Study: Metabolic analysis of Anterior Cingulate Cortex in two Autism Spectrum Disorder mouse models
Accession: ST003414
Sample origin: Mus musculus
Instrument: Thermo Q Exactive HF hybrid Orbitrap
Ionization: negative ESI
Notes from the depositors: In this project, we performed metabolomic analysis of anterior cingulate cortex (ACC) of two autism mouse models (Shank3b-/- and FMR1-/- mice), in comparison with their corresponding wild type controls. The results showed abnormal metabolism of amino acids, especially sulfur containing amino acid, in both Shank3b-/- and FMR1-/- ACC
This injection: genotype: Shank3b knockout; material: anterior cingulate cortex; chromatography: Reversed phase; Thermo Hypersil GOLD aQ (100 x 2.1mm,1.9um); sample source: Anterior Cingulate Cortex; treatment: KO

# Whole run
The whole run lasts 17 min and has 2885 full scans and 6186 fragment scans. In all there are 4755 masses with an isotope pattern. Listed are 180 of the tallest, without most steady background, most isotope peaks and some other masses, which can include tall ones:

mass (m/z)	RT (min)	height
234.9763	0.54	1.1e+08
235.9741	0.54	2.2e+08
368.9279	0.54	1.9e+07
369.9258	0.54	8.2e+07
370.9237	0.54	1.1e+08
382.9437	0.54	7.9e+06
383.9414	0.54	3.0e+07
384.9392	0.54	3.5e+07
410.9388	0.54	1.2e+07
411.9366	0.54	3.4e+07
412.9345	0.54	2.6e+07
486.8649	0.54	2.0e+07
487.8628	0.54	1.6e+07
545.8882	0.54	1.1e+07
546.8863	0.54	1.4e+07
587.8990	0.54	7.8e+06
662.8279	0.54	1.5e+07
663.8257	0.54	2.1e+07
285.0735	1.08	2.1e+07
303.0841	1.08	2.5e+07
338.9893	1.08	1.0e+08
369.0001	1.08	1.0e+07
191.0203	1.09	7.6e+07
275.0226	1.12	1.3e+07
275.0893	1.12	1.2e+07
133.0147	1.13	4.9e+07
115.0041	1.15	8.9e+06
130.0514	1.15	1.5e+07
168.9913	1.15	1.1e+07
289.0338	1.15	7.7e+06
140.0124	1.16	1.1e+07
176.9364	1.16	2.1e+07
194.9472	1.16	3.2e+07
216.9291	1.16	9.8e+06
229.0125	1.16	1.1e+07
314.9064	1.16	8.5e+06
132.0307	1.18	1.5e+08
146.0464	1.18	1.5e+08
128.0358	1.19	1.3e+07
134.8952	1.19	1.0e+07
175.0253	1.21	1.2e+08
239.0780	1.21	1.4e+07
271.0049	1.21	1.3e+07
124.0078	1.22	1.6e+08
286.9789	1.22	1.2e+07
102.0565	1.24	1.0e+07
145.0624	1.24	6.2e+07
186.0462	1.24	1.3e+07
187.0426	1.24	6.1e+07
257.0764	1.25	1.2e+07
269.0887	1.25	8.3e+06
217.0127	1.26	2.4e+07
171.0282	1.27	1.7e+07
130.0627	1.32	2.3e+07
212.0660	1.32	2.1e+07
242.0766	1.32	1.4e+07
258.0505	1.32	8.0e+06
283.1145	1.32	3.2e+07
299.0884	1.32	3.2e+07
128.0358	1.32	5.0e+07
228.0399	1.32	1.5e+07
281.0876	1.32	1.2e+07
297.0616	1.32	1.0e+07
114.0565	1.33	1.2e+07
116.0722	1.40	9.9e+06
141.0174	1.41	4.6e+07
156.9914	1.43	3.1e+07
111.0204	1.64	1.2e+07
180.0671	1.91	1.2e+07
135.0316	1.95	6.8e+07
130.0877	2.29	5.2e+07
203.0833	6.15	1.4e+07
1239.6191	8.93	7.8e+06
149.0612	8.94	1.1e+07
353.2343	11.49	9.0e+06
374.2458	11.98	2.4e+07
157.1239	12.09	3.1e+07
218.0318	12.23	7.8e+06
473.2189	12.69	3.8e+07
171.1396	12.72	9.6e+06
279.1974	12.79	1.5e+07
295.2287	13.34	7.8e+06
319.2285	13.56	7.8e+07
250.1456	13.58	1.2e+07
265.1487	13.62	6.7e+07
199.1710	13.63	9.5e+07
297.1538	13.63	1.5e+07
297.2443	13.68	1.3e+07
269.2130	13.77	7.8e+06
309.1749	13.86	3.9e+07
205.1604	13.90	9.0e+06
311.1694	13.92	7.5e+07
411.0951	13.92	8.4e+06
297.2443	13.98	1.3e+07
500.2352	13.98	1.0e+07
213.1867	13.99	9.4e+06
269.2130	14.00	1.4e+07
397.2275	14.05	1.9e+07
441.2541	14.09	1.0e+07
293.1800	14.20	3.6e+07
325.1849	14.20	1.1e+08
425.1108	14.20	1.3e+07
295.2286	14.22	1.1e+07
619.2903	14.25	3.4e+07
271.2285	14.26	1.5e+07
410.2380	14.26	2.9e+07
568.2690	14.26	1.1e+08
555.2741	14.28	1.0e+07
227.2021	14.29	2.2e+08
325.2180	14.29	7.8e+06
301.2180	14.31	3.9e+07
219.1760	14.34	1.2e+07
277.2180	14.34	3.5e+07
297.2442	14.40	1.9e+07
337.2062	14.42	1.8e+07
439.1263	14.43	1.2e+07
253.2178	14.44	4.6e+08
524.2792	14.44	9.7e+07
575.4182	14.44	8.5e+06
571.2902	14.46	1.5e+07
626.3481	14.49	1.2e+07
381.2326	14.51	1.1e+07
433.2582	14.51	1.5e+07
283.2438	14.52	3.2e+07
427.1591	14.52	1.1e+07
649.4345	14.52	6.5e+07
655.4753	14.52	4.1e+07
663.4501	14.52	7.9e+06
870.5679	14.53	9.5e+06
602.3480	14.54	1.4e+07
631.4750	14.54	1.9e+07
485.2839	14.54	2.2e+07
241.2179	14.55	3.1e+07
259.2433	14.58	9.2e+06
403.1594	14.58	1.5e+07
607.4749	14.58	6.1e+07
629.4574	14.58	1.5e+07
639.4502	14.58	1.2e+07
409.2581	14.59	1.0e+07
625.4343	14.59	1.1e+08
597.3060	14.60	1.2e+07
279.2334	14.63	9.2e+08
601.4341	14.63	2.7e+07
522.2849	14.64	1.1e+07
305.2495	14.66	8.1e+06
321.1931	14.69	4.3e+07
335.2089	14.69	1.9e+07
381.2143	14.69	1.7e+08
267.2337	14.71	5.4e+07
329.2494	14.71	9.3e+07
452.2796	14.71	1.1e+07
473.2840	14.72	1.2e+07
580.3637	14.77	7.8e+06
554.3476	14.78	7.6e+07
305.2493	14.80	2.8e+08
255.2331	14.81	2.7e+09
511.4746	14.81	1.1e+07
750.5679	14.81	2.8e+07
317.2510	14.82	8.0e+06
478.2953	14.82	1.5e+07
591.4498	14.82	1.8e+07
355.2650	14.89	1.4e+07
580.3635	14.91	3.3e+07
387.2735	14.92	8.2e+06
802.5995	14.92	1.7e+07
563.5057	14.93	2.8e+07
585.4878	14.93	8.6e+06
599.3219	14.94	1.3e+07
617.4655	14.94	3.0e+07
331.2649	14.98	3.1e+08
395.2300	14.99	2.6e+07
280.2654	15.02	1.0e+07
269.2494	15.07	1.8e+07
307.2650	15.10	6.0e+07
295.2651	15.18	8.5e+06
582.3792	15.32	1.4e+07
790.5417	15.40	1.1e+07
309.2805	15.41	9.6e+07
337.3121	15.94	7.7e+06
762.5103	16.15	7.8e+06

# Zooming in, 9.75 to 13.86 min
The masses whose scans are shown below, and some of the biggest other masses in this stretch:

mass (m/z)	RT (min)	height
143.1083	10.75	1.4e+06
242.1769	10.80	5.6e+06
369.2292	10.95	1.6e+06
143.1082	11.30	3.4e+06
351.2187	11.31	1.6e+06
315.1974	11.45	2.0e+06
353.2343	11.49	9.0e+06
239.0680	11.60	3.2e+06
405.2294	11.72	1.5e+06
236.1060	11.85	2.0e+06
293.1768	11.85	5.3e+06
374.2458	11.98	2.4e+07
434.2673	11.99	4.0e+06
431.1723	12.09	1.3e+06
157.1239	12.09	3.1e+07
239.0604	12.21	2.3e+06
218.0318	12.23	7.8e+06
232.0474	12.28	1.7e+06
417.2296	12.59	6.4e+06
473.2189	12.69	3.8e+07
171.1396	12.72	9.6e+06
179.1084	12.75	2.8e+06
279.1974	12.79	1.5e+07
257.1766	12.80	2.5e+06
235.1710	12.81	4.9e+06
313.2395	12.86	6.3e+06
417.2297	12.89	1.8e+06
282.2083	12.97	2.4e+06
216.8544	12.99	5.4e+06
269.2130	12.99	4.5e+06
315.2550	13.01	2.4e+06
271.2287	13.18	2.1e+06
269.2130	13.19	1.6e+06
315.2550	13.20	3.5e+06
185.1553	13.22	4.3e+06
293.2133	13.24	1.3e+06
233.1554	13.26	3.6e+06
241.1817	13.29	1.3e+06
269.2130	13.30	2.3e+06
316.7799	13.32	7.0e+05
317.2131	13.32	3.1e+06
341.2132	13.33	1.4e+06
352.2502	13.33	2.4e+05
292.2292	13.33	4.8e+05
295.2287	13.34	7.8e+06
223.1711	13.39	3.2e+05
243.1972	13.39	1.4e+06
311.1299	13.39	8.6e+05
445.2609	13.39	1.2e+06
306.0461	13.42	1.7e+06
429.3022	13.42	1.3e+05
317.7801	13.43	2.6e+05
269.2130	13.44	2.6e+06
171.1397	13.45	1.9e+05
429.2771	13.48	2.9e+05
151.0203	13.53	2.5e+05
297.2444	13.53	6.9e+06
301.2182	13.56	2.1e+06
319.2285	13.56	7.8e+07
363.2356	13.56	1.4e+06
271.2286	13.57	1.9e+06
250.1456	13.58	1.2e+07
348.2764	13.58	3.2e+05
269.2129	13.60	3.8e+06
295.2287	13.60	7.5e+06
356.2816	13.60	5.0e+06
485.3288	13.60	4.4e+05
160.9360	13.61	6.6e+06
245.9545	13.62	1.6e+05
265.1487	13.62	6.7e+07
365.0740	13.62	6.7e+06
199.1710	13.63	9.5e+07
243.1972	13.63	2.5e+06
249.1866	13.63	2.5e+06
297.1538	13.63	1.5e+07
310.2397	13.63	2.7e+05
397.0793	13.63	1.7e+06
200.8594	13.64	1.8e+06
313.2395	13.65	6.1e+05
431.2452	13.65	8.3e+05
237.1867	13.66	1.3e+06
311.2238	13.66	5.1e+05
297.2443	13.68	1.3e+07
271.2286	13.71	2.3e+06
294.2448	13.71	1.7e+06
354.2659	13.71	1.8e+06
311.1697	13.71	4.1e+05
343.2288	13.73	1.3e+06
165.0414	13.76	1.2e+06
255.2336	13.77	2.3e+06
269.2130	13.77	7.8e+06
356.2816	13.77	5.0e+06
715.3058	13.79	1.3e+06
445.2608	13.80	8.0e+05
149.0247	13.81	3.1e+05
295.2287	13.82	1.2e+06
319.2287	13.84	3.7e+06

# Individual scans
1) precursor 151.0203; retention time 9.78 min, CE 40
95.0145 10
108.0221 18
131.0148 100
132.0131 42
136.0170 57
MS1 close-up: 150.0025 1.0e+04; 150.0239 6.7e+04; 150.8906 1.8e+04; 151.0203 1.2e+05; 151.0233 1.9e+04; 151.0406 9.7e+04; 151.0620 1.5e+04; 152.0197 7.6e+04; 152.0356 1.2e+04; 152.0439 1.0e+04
Mass differences fit HF to 131.0148. The spectrum may be mixed.

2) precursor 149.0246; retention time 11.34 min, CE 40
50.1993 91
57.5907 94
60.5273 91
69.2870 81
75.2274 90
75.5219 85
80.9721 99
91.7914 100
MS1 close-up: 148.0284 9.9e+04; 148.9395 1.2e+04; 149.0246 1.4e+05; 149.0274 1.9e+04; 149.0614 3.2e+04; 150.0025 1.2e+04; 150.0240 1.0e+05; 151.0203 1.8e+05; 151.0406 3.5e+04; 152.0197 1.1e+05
Ion formula probably C8H5O3-. A better scan would help confirm this. Much of the strong signal is not assigned to this ion.

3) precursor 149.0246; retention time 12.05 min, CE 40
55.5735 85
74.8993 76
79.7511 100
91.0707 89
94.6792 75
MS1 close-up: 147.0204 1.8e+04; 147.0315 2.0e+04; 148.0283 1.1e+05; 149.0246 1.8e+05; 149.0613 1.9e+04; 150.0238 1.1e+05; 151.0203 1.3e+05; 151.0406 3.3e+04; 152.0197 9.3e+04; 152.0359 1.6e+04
Ion formula probably C8H5O3-. A better scan would help confirm this. Much of the strong signal is not assigned to this ion.

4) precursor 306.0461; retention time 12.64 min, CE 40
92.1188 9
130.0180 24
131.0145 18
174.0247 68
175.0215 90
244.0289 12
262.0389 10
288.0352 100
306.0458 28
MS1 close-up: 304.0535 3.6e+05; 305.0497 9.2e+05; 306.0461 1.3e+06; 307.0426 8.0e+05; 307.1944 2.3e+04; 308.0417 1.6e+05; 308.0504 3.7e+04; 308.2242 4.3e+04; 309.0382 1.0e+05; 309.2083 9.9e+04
Formula candidates: C14H10ClFN3O2- 0.69. If right, neutral C14H11ClFN3O2, [M-H]-. Assuming C14H10ClFN3O2-: peaks explained: 288.0352 C14H8ClFN3O-, 262.0389 C12H9ClN3O2-, 244.0289 C12H7ClN3O-, 174.0247 C6H6ClFN3-, 130.0180 C4H5ClN3-. Mass differences fit H2O to 288.0352.

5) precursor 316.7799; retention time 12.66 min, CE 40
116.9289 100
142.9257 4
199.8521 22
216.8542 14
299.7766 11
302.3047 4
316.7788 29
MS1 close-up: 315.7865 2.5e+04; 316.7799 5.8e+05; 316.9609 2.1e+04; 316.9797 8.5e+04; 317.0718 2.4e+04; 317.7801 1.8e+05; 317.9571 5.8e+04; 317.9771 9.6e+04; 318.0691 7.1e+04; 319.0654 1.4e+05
Likely inorganic or metal-containing ion. Estimated probability 0.80.

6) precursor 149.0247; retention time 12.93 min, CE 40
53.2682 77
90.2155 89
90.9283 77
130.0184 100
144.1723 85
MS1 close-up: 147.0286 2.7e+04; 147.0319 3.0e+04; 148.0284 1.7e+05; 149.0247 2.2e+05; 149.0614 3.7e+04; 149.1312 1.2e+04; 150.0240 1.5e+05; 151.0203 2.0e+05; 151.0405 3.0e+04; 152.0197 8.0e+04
Composition C8H5O3-; not identified further. Much of the strong signal is not assigned to this ion.

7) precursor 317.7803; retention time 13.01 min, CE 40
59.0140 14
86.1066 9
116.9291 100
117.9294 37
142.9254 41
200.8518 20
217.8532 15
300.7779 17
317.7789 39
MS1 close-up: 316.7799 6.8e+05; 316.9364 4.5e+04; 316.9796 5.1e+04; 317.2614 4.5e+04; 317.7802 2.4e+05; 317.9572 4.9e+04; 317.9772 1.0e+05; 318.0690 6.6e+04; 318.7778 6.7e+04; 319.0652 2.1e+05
Likely inorganic or metal-containing ion. Estimated probability 0.80. The spectrum may be mixed.

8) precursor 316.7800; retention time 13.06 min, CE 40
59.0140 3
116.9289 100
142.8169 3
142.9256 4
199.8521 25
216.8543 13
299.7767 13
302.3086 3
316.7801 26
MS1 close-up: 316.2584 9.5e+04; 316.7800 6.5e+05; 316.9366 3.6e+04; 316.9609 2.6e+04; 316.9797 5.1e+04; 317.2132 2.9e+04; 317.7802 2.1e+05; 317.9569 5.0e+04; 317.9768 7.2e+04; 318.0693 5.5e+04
Likely inorganic or metal-containing ion. Estimated probability 0.80.

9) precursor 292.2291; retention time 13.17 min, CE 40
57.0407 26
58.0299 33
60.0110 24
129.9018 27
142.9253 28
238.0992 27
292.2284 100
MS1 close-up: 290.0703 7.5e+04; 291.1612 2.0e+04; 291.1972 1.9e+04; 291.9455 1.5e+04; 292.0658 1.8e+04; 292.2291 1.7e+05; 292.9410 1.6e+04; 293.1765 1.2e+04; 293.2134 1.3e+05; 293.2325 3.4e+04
Ion formula probably C18H30NO2-.

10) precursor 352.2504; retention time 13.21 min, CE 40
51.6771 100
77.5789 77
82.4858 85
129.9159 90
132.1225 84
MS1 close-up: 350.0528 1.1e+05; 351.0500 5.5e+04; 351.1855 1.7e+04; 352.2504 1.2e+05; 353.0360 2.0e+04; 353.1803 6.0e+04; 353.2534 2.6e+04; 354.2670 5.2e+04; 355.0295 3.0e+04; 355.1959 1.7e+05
Composition C20H34NO4-; not identified further. Another ion of the same compound would help confirm this. Much of the strong signal is not assigned to this ion.

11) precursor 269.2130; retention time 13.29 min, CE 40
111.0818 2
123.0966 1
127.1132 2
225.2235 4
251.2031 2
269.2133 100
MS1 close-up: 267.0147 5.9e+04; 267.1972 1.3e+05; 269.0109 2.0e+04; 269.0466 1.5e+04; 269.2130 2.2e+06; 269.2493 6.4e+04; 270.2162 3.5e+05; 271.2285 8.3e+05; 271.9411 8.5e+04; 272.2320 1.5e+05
Composition C16H29O3-; not identified further. Estimated probability 1.00. Class: Fatty Acyls.
Assigned peaks: 111.0818 C7H11O- | 127.1132 C8H15O- | 225.2235 C15H29O- loss of CO2 | 251.2031 C16H27O2- loss of H2O | 269.2133 C16H29O3- (precursor)

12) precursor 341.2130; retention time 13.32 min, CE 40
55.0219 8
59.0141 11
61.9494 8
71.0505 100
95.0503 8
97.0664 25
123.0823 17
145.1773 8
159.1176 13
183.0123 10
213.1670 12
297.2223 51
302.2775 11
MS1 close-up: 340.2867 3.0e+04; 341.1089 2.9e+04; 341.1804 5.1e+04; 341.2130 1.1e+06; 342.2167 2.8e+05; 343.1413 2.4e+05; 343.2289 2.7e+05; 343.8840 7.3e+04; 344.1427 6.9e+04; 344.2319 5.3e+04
Likely formula C22H30O3 ([M-H]-, ion C22H29O3-). Estimated probability 0.92.
Assigned peaks: 59.0141 C2H3O2- | 71.0505 C4H7O- | 95.0503 C6H7O- | 97.0664 C6H9O- | 123.0823 C8H11O- | 159.1176 C12H15-

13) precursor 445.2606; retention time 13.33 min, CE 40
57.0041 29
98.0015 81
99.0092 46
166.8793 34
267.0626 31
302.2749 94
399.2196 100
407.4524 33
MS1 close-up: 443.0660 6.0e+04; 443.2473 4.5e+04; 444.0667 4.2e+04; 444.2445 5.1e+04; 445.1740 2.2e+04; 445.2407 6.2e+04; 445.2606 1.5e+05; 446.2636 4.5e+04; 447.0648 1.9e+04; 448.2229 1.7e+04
Likely formula C26H38O6 ([M-H]-, ion C26H37O6-). A better scan would help confirm this. Estimated probability 0.82.
Candidates for C26H38O6 [M-H]-, with the chance of each: CCOC(=O)C1C2CC3C4(C)CCCC(C)(C(=O)O)C4CCC3(C=C2C(C)C)C1C(=O)O, p=35% | CCOC(=O)C1C(C(=O)O)C2CC3C4(C)CCCC(C)(C(=O)O)C4CCC13C=C2C(C)C (in silico), p=3% | not listed, p=62%
Assigned peaks: 98.0015 C4H2O3-• | 99.0092 C4H3O3- | 399.2196 C24H31O5- loss of C2H6O

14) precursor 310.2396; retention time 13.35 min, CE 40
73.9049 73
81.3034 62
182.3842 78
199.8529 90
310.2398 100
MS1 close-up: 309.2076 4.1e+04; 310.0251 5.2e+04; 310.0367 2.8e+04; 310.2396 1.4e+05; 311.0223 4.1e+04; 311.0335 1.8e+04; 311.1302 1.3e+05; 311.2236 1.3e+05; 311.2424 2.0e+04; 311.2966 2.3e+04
Ion formula probably C18H32NO3-. Another ion of the same compound would help confirm this. Much of the strong signal is not assigned to this ion.

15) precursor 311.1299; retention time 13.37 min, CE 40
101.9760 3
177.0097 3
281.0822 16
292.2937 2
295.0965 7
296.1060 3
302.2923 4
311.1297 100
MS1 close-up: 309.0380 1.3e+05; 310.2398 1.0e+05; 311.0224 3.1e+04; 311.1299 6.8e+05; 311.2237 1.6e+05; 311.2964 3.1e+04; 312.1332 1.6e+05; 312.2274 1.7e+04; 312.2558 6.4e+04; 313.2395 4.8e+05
Likely formula C19H20O4 ([M-H]-, ion C19H19O4-). Estimated probability 0.90.
Assigned peaks: 281.0822 C17H13O4- loss of C2H6 | 296.1060 C18H16O4-• | 311.1297 C19H19O4- (precursor)

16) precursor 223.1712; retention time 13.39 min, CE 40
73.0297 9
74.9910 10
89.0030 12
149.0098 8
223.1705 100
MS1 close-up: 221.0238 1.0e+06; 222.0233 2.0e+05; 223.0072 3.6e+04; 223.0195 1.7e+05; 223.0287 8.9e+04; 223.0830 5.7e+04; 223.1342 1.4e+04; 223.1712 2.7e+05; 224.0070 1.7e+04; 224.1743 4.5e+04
Ion formula probably C14H23O2-. The spectrum may be mixed.

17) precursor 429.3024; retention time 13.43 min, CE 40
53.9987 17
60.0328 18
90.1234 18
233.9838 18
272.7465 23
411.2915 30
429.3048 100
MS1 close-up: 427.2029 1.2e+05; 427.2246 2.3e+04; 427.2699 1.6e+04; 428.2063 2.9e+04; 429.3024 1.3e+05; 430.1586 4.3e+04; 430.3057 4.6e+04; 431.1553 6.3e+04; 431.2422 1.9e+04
Ion formula probably C27H41O4-.

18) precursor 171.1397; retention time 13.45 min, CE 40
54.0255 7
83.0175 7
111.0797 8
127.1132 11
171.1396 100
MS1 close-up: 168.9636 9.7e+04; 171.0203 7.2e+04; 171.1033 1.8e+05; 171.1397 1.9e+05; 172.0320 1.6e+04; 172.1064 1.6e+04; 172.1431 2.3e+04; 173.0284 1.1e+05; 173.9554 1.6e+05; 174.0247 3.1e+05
Likely formula C10H20O2 ([M-H]-, ion C10H19O2-). The spectrum may be mixed.

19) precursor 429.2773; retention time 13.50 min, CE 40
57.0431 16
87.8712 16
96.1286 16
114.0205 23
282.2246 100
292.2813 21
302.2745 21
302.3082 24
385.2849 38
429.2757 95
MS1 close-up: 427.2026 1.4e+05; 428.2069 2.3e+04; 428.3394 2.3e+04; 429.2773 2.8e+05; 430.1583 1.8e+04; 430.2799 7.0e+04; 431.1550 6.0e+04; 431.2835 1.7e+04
Ion formula probably C25H37N2O4-. A better scan would help confirm this. Estimated probability 0.87.
Assigned peaks: 114.0205 C4H4NO3- | 282.2246 C20H28N- | 302.2745 C20H34N2-• | 429.2757 C25H37N2O4- (precursor)

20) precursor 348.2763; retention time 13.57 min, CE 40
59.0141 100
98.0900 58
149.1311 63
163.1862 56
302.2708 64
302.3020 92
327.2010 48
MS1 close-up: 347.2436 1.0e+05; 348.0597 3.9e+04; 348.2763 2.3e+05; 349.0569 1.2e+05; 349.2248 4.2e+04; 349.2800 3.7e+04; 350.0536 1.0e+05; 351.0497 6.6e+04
Ion formula probably C18H38NO5-. Much of the strong signal is not assigned to this ion.

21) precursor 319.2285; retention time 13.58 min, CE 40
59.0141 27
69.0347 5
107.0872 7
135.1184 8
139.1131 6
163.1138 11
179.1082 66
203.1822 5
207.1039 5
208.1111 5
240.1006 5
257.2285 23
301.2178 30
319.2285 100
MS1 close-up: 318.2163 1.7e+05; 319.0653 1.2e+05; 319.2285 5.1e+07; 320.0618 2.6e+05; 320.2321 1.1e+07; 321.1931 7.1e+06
[M-H]- of FA 20:4;O, C20H32O3; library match, given at the level the spectrum supports. Belongs to fatty acid.
Assigned peaks: 59.0141 C2H3O2- | 69.0347 C4H5O- | 107.0872 C8H11- | 135.1184 C10H15- | 139.1131 C9H15O- | 163.1138 C11H15O- | 179.1082 C11H15O2- | 203.1822 C15H23- | 207.1039 C12H15O3- | 257.2285 C19H29- loss of CH2O3 | 301.2178 C20H29O2- loss of H2O | 319.2285 C20H31O3- (precursor)

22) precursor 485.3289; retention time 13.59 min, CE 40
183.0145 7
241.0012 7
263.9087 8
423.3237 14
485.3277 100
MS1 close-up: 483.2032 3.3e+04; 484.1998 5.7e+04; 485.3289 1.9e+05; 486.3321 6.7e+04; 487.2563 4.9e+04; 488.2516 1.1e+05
Ion formula probably C30H45O5-.

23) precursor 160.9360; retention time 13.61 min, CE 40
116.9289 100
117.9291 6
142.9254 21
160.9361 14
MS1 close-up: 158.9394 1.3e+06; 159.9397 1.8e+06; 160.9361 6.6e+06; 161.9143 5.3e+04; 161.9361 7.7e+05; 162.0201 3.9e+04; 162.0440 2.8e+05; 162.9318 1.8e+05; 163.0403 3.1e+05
Likely inorganic or metal-containing ion. Estimated probability 0.80.

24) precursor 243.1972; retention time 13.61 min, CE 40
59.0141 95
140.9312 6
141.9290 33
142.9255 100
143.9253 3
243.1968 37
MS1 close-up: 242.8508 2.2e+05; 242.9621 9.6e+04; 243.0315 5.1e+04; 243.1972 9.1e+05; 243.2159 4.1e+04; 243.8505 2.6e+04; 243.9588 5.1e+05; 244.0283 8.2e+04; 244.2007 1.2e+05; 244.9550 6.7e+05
Composition C14H27O3-; not identified further.

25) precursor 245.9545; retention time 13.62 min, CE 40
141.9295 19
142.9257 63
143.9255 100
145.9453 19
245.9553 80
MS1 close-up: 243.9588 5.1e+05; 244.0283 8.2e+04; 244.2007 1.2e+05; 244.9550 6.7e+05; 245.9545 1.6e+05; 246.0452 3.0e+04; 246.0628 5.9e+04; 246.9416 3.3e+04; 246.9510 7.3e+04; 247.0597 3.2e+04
Likely inorganic or metal-containing ion. Estimated probability 0.80.

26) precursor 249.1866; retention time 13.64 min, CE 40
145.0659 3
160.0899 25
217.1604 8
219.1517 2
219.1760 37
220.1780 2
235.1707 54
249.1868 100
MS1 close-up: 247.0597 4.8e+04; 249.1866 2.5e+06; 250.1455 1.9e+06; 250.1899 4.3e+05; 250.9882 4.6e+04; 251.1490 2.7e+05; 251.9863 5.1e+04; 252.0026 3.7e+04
Likely formula C16H26O2 ([M-H]-, ion C16H25O2-). Estimated probability 0.99. Class: Benzene and substituted derivatives.
Candidates for C16H26O2 [M-H]-, with the chance of each: 2,6-ditert-butyl-4-(methoxymethyl)phenol, COCc1cc(C(C)(C)C)c(O)c(C(C)(C)C)c1, p=24% | 4-(methoxymethyl)-2,6-bis(2-methylpropyl)phenol, COCc1cc(CC(C)C)c(O)c(CC(C)C)c1, p=6% | Cc1cc(C(C)(C)CC(C)(C)C)cc(CO)c1O, p=6% | 2,6-di(butan-2-yl)-4-(methoxymethyl)phenol, CCC(C)c1cc(COC)cc(C(C)CC)c1O, p=4% | not listed, p=60%
Assigned peaks: 160.0899 C11H12O-• | 217.1604 C15H21O- loss of CH4O | 219.1760 C15H23O- loss of CH2O | 235.1707 C15H23O2- loss of CH2 | 249.1868 C16H25O2- (precursor)

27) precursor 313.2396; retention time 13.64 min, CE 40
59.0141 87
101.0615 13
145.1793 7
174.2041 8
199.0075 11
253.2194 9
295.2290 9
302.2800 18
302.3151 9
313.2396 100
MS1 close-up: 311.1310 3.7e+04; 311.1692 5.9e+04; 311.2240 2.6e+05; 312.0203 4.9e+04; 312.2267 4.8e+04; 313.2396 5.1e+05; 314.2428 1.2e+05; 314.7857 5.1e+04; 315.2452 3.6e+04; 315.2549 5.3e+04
Composition C18H33O4-; not identified further. Estimated probability 0.95.
Assigned peaks: 59.0141 C2H3O2- | 101.0615 C5H9O2- | 295.2290 C18H31O3- loss of H2O | 313.2396 C18H33O4- (precursor)

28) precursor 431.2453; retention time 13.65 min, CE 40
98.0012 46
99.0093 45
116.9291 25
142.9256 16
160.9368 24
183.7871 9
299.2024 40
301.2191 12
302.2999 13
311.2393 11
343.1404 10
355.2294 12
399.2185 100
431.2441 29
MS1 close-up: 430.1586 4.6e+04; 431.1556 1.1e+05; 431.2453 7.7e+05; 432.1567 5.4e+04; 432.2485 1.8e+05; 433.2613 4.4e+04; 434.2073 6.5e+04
Likely formula C25H36O6 ([M-H]-, ion C25H35O6-). Estimated probability 0.93. Class: Prenol lipids.
Assigned peaks: 98.0012 C4H2O3-• | 99.0093 C4H3O3- | 299.2024 C20H27O2- | 301.2191 C20H29O2- | 311.2393 C22H31O- | 355.2294 C23H31O3- loss of C2H4O3 | 399.2185 C24H31O5- loss of CH4O | 431.2441 C25H35O6- (precursor)

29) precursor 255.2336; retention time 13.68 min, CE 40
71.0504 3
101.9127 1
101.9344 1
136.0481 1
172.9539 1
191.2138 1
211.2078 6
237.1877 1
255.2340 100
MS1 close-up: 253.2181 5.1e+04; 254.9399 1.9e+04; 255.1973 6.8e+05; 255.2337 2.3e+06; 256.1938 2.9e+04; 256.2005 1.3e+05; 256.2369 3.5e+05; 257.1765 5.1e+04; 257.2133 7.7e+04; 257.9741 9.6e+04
Composition C16H31O2-; not identified further. A better scan would help confirm this. Estimated probability 0.91.
Candidates for C16H32O2 [M-H]-, with the chance of each: tetradecan-2-yl acetate, CCCCCCCCCCCCC(C)OC(C)=O, p=6% | Tetradecyl acetate, CCCCCCCCCCCCCCOC(C)=O, p=5% | tetradecan-6-yl acetate, CCCCCCCCC(CCCCC)OC(C)=O, p=4% | tetradecan-7-yl acetate, CCCCCCCC(CCCCCC)OC(C)=O, p=4% | not listed, p=81%
Assigned peaks: 71.0504 C4H7O- | 211.2078 C14H27O- loss of C2H4O | 255.2340 C16H31O2- (precursor)

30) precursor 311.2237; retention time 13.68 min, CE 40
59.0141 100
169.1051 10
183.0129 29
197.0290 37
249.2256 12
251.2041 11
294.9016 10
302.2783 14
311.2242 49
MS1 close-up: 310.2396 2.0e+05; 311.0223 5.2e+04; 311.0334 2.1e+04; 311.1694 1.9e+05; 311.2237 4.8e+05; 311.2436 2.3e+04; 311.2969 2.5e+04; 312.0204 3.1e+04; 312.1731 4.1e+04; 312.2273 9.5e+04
Composition C18H31O4-; not identified further. A better scan would help confirm this.

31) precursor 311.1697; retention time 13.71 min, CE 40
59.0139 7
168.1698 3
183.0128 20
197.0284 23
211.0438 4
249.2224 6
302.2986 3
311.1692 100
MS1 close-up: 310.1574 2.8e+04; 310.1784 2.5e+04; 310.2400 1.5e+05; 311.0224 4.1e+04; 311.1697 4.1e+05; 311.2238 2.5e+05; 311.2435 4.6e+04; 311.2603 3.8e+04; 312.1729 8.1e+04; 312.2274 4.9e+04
Likely formula C17H28O3S ([M-H]-, ion C17H27O3S-). Estimated probability 0.98. Class: Benzene and substituted derivatives.
Candidates for C17H28O3S [M-H]-, with the chance of each: 4-undecan-3-ylbenzenesulfonic acid, CCCCCCCCC(CC)c1ccc(S(=O)(=O)O)cc1, p=5% | 4-undecan-4-ylbenzenesulfonic acid, CCCCCCCC(CCC)c1ccc(S(=O)(=O)O)cc1 (in silico), p=4% | C11-LAS, CCCCCCC(CCCC)c1ccc(S(=O)(=O)O)cc1, p=3% | not listed, p=88%
Assigned peaks: 59.0139 C2H3O2- | 183.0128 C8H7O3S- | 197.0284 C9H9O3S- | 211.0438 C10H11O3S- | 311.1692 C17H27O3S- (precursor)

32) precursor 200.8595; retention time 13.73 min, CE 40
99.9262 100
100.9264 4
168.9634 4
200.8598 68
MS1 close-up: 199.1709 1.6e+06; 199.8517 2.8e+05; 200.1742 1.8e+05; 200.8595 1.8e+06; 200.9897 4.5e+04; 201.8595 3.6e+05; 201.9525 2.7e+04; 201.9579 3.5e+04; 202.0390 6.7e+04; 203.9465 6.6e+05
Likely inorganic or metal-containing ion. Estimated probability 0.80.

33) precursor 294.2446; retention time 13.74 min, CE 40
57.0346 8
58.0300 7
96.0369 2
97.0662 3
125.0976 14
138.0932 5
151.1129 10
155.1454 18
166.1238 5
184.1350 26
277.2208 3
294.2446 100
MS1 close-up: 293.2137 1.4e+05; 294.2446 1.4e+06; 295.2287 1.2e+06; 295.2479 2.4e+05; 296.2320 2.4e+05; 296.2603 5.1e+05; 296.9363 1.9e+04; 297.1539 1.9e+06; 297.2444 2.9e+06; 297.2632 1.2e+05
A weak lead: FA 18:2;O amide, C18H33NO2, [M-H]-. Estimated probability 0.62.
Assigned peaks: 57.0346 C3H5O- | 58.0300 C2H4NO- | 97.0662 C6H9O- | 125.0976 C8H13O- | 138.0932 C8H12NO- | 151.1129 C10H15O- | 155.1454 C10H19O- | 166.1238 C10H16NO- | 184.1350 C10H18NO2- | 294.2446 C18H32NO2- (precursor)

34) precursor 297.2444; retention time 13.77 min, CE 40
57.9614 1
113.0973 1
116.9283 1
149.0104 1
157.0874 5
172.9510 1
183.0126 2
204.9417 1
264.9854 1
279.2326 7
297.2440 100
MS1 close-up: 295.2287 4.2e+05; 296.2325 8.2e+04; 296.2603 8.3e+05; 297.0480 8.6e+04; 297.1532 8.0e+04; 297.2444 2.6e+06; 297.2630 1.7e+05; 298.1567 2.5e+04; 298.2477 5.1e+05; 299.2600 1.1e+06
Composition C18H33O3-; not identified further.

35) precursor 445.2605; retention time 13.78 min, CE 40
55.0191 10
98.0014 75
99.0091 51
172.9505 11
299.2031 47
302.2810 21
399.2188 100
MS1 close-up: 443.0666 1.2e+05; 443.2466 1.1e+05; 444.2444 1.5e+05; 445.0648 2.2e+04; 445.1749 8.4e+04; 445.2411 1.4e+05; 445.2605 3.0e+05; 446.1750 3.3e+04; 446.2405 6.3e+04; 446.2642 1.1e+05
Likely formula C26H38O6 ([M-H]-, ion C26H37O6-). Estimated probability 0.87.
Candidates for C26H38O6 [M-H]-, with the chance of each: CCOC(=O)C1C2CC3C4(C)CCCC(C)(C(=O)O)C4CCC3(C=C2C(C)C)C1C(=O)O, p=43% | CCOC(=O)C1C(C(=O)O)C2CC3C4(C)CCCC(C)(C(=O)O)C4CCC13C=C2C(C)C (in silico), p=3% | not listed, p=54%
Assigned peaks: 55.0191 C3H3O- | 98.0014 C4H2O3-• | 99.0091 C4H3O3- | 299.2031 C20H27O2- | 399.2188 C24H31O5- loss of C2H6O

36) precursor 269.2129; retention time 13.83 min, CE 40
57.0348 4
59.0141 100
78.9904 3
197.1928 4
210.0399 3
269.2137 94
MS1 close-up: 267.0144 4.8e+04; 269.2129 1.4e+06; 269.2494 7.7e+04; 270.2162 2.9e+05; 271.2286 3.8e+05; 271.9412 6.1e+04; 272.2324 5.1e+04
Composition C16H29O3-; not identified further. Estimated probability 0.96.
Assigned peaks: 57.0348 C3H5O- | 59.0141 C2H3O2- | 269.2137 C16H29O3- (precursor)

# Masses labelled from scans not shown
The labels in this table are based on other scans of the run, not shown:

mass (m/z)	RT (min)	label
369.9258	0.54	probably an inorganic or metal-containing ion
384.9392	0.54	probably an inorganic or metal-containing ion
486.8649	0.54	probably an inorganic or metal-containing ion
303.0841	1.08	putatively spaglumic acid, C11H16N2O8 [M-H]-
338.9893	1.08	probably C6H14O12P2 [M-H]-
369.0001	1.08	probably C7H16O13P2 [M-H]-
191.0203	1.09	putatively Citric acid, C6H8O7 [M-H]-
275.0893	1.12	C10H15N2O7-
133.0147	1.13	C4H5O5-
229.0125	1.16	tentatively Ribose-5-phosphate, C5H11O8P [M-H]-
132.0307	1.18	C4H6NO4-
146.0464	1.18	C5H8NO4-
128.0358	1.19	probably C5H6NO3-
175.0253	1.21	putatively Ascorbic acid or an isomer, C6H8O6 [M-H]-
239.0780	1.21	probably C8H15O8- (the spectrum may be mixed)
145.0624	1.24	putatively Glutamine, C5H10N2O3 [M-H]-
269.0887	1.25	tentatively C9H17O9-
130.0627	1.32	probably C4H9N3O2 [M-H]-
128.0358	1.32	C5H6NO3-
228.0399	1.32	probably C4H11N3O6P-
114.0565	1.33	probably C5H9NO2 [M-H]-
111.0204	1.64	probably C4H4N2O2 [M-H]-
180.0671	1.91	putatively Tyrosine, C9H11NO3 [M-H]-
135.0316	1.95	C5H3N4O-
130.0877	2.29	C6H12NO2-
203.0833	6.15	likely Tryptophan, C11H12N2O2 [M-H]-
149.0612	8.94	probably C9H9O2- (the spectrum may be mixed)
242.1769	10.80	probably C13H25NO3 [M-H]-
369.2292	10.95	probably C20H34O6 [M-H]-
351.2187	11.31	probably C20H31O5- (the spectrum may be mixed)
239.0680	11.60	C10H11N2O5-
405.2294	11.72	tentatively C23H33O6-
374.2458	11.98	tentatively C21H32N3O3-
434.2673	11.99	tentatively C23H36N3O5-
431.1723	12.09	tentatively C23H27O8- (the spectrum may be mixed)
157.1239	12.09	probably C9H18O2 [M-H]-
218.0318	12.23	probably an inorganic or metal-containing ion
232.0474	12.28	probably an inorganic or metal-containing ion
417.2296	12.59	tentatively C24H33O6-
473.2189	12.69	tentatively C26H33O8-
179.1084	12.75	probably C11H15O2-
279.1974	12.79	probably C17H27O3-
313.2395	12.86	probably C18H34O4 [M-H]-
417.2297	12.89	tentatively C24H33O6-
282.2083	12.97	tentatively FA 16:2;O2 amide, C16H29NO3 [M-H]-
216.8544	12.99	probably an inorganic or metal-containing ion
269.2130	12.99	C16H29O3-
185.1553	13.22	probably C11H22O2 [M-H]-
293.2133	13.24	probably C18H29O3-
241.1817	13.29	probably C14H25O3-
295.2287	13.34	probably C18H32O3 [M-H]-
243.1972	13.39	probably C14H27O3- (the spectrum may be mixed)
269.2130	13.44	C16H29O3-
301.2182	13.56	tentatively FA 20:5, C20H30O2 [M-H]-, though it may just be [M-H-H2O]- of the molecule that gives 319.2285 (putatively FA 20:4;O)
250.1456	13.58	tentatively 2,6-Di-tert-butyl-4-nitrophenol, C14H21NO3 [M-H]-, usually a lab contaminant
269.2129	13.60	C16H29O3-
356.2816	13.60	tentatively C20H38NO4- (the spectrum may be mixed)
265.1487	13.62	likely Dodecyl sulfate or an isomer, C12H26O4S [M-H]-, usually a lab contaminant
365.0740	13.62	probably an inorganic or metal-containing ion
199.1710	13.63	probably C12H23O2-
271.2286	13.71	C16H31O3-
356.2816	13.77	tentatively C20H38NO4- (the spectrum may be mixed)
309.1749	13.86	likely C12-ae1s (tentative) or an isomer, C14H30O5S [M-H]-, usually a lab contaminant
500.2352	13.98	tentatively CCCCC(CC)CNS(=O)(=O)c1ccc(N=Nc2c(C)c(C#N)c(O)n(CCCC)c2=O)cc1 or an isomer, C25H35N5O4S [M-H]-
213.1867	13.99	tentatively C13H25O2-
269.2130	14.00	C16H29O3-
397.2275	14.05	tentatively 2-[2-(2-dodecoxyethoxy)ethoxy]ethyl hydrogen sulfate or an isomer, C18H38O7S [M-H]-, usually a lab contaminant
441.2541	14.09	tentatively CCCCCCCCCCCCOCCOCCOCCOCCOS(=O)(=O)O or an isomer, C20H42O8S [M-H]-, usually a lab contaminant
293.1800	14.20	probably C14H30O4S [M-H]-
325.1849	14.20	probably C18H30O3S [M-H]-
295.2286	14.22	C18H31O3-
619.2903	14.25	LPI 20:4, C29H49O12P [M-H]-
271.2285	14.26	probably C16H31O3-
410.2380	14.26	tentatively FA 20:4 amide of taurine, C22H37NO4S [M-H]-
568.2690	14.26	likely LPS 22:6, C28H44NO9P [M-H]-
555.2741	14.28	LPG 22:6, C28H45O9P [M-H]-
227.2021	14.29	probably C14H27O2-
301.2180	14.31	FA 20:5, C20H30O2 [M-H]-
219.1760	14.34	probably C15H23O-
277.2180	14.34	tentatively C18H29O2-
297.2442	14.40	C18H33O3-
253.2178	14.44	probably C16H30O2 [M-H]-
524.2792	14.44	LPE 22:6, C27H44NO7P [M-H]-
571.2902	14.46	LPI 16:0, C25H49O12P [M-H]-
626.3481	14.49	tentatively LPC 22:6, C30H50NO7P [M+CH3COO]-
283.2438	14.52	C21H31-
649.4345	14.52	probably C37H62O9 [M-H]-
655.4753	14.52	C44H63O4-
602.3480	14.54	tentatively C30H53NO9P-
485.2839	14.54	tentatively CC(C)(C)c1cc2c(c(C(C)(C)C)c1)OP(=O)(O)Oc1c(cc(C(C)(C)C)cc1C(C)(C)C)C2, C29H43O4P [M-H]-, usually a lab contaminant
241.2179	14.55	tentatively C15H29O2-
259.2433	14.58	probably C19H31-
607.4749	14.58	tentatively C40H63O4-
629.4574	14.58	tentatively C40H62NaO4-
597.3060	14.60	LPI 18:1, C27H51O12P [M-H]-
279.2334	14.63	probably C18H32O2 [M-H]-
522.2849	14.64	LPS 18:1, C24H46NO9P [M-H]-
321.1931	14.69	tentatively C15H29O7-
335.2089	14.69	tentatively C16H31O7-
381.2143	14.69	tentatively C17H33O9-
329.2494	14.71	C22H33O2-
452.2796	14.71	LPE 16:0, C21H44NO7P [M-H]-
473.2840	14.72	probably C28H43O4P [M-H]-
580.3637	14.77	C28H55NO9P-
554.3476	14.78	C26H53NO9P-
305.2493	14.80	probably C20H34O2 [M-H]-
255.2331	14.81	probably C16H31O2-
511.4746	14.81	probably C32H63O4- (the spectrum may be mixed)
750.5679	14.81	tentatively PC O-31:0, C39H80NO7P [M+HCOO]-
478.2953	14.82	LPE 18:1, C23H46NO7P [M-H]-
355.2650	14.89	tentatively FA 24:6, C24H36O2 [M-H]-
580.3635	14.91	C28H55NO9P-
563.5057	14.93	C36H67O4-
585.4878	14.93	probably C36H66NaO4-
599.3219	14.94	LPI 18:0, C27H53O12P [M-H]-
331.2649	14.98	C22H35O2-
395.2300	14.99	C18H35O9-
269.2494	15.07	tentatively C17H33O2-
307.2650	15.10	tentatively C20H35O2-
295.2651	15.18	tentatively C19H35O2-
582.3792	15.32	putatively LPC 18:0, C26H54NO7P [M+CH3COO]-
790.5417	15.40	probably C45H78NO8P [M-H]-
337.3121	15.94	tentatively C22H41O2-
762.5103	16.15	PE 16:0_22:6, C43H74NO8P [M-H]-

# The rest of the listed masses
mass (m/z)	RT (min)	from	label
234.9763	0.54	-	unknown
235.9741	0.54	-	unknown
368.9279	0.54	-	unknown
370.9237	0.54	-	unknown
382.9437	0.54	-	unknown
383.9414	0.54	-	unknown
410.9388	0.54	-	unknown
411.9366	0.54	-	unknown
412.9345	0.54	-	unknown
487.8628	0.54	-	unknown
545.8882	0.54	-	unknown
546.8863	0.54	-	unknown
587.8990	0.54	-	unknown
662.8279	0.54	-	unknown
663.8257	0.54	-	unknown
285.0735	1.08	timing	probably [M-H-H2O]- of the molecule that gives 303.0841 (putatively spaglumic acid)
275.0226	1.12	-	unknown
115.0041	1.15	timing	probably [M-H-H2O]- of the molecule that gives 133.0147 (C4H6O5)
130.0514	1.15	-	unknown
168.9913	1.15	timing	probably [M+Cl]- of the molecule that gives 133.0147 (C4H6O5)
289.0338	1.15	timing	probably [M+CH3COO]- of the molecule that gives 229.0125 (tentatively Ribose-5-phosphate)
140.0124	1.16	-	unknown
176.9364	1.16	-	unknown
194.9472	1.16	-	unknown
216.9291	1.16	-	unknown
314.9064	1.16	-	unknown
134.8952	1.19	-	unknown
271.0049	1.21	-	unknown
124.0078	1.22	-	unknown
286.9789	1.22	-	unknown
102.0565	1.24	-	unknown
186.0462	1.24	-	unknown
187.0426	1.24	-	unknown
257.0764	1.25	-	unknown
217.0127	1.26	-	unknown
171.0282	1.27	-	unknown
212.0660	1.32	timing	probably [M-H+CH3COONa]- of the molecule that gives 130.0627 (C4H9N3O2)
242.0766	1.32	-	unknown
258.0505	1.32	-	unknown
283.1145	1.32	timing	probably [2M+Na-2H]- of the molecule that gives 130.0627 (C4H9N3O2)
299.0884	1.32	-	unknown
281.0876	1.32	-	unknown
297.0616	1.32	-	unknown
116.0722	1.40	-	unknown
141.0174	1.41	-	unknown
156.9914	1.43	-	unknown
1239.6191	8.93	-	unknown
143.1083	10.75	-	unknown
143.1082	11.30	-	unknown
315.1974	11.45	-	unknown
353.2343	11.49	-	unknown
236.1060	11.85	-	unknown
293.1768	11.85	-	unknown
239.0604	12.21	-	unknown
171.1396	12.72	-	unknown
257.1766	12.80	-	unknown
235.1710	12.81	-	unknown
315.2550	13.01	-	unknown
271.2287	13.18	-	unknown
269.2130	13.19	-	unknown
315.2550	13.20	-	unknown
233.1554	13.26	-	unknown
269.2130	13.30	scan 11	C16H29O3-
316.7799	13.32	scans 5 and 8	probably an inorganic or metal-containing ion
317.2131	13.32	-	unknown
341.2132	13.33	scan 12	probably C22H30O3 [M-H]-
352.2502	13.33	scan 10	probably C20H34NO4- (the spectrum may be mixed)
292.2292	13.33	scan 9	tentatively C18H30NO2-
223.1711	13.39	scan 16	tentatively C14H23O2- (the spectrum may be mixed)
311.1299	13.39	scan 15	probably C19H20O4 [M-H]-
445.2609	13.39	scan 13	probably C26H38O6 [M-H]-
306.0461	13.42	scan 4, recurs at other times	unknown (perhaps background, or a peak's tail)
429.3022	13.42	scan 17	tentatively C27H41O4-
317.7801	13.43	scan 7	probably an inorganic or metal-containing ion
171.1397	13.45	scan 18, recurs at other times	probably C10H20O2 [M-H]- (the spectrum may be mixed) (perhaps background, or a peak's tail)
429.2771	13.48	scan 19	tentatively C25H37N2O4-
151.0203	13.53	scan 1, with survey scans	probably an isotope peak of 149.0247
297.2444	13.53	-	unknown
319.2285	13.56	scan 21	putatively FA 20:4;O, C20H32O3 [M-H]-
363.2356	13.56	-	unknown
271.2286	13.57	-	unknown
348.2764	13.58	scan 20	tentatively C18H38NO5- (the spectrum may be mixed)
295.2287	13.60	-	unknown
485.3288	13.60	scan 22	tentatively C30H45O5-
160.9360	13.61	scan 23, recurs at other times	probably an inorganic or metal-containing ion (perhaps background, or a peak's tail)
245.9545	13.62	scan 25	probably an inorganic or metal-containing ion
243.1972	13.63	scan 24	probably C14H27O3-
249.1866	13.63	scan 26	probably C16H26O2 [M-H]-
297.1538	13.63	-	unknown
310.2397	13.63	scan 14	tentatively C18H32NO3- (the spectrum may be mixed)
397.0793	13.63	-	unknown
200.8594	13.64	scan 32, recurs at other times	probably an inorganic or metal-containing ion (perhaps background, or a peak's tail)
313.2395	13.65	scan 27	C18H33O4-
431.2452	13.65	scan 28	probably C25H36O6 [M-H]-
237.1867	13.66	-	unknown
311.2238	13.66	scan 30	probably C18H31O4-
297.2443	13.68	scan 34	probably C18H33O3-
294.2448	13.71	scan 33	tentatively FA 18:2;O amide, C18H33NO2 [M-H]-, usually a lab contaminant
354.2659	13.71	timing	probably [M+CH3COO]- of the molecule that gives 294.2448 (tentatively FA 18:2;O amide), usually a lab contaminant
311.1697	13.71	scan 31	probably C17H28O3S [M-H]-
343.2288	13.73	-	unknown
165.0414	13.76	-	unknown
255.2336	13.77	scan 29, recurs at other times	probably C16H31O2- (perhaps background, or a peak's tail)
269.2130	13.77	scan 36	C16H29O3-
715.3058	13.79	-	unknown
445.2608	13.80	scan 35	probably C26H38O6 [M-H]-
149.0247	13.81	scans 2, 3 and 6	tentatively C8H5O3- (the spectrum may be mixed)
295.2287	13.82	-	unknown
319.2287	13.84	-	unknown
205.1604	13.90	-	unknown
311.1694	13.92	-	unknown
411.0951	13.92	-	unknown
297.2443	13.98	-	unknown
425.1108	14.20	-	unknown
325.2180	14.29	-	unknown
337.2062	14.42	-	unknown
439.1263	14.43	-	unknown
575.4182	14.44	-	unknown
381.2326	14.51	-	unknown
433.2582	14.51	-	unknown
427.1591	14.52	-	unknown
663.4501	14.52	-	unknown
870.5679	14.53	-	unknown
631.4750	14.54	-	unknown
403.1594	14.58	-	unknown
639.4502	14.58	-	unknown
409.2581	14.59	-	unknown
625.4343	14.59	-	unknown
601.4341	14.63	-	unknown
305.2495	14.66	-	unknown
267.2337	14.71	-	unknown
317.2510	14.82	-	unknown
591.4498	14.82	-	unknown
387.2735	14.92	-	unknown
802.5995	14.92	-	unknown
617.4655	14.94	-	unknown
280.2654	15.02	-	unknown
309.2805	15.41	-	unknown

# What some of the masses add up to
- At 1.08 min, 2 masses probably come from one molecule, putatively spaglumic acid (C11H16N2O8): 303.0841 [M-H]- and 285.0735 [M-H-H2O]-.
- At 1.13 min, 3 masses probably come from one molecule, C4H6O5: 133.0147 [M-H]-, 168.9913 [M+Cl]- and 115.0041 [M-H-H2O]-.
- At 1.16 min, 2 masses probably come from one molecule, tentatively Ribose-5-phosphate (C5H11O8P): 229.0125 [M-H]- and 289.0338 [M+CH3COO]-.
- At 1.32 min, 3 masses probably come from one molecule, C4H9N3O2: 130.0627 [M-H]-, 212.0660 [M-H+CH3COONa]- and 283.1145 [2M+Na-2H]-.
- At 13.71 min, 2 masses probably come from one molecule, tentatively FA 18:2;O amide (C18H33NO2), usually a lab contaminant: 294.2448 [M-H]- and 354.2659 [M+CH3COO]-.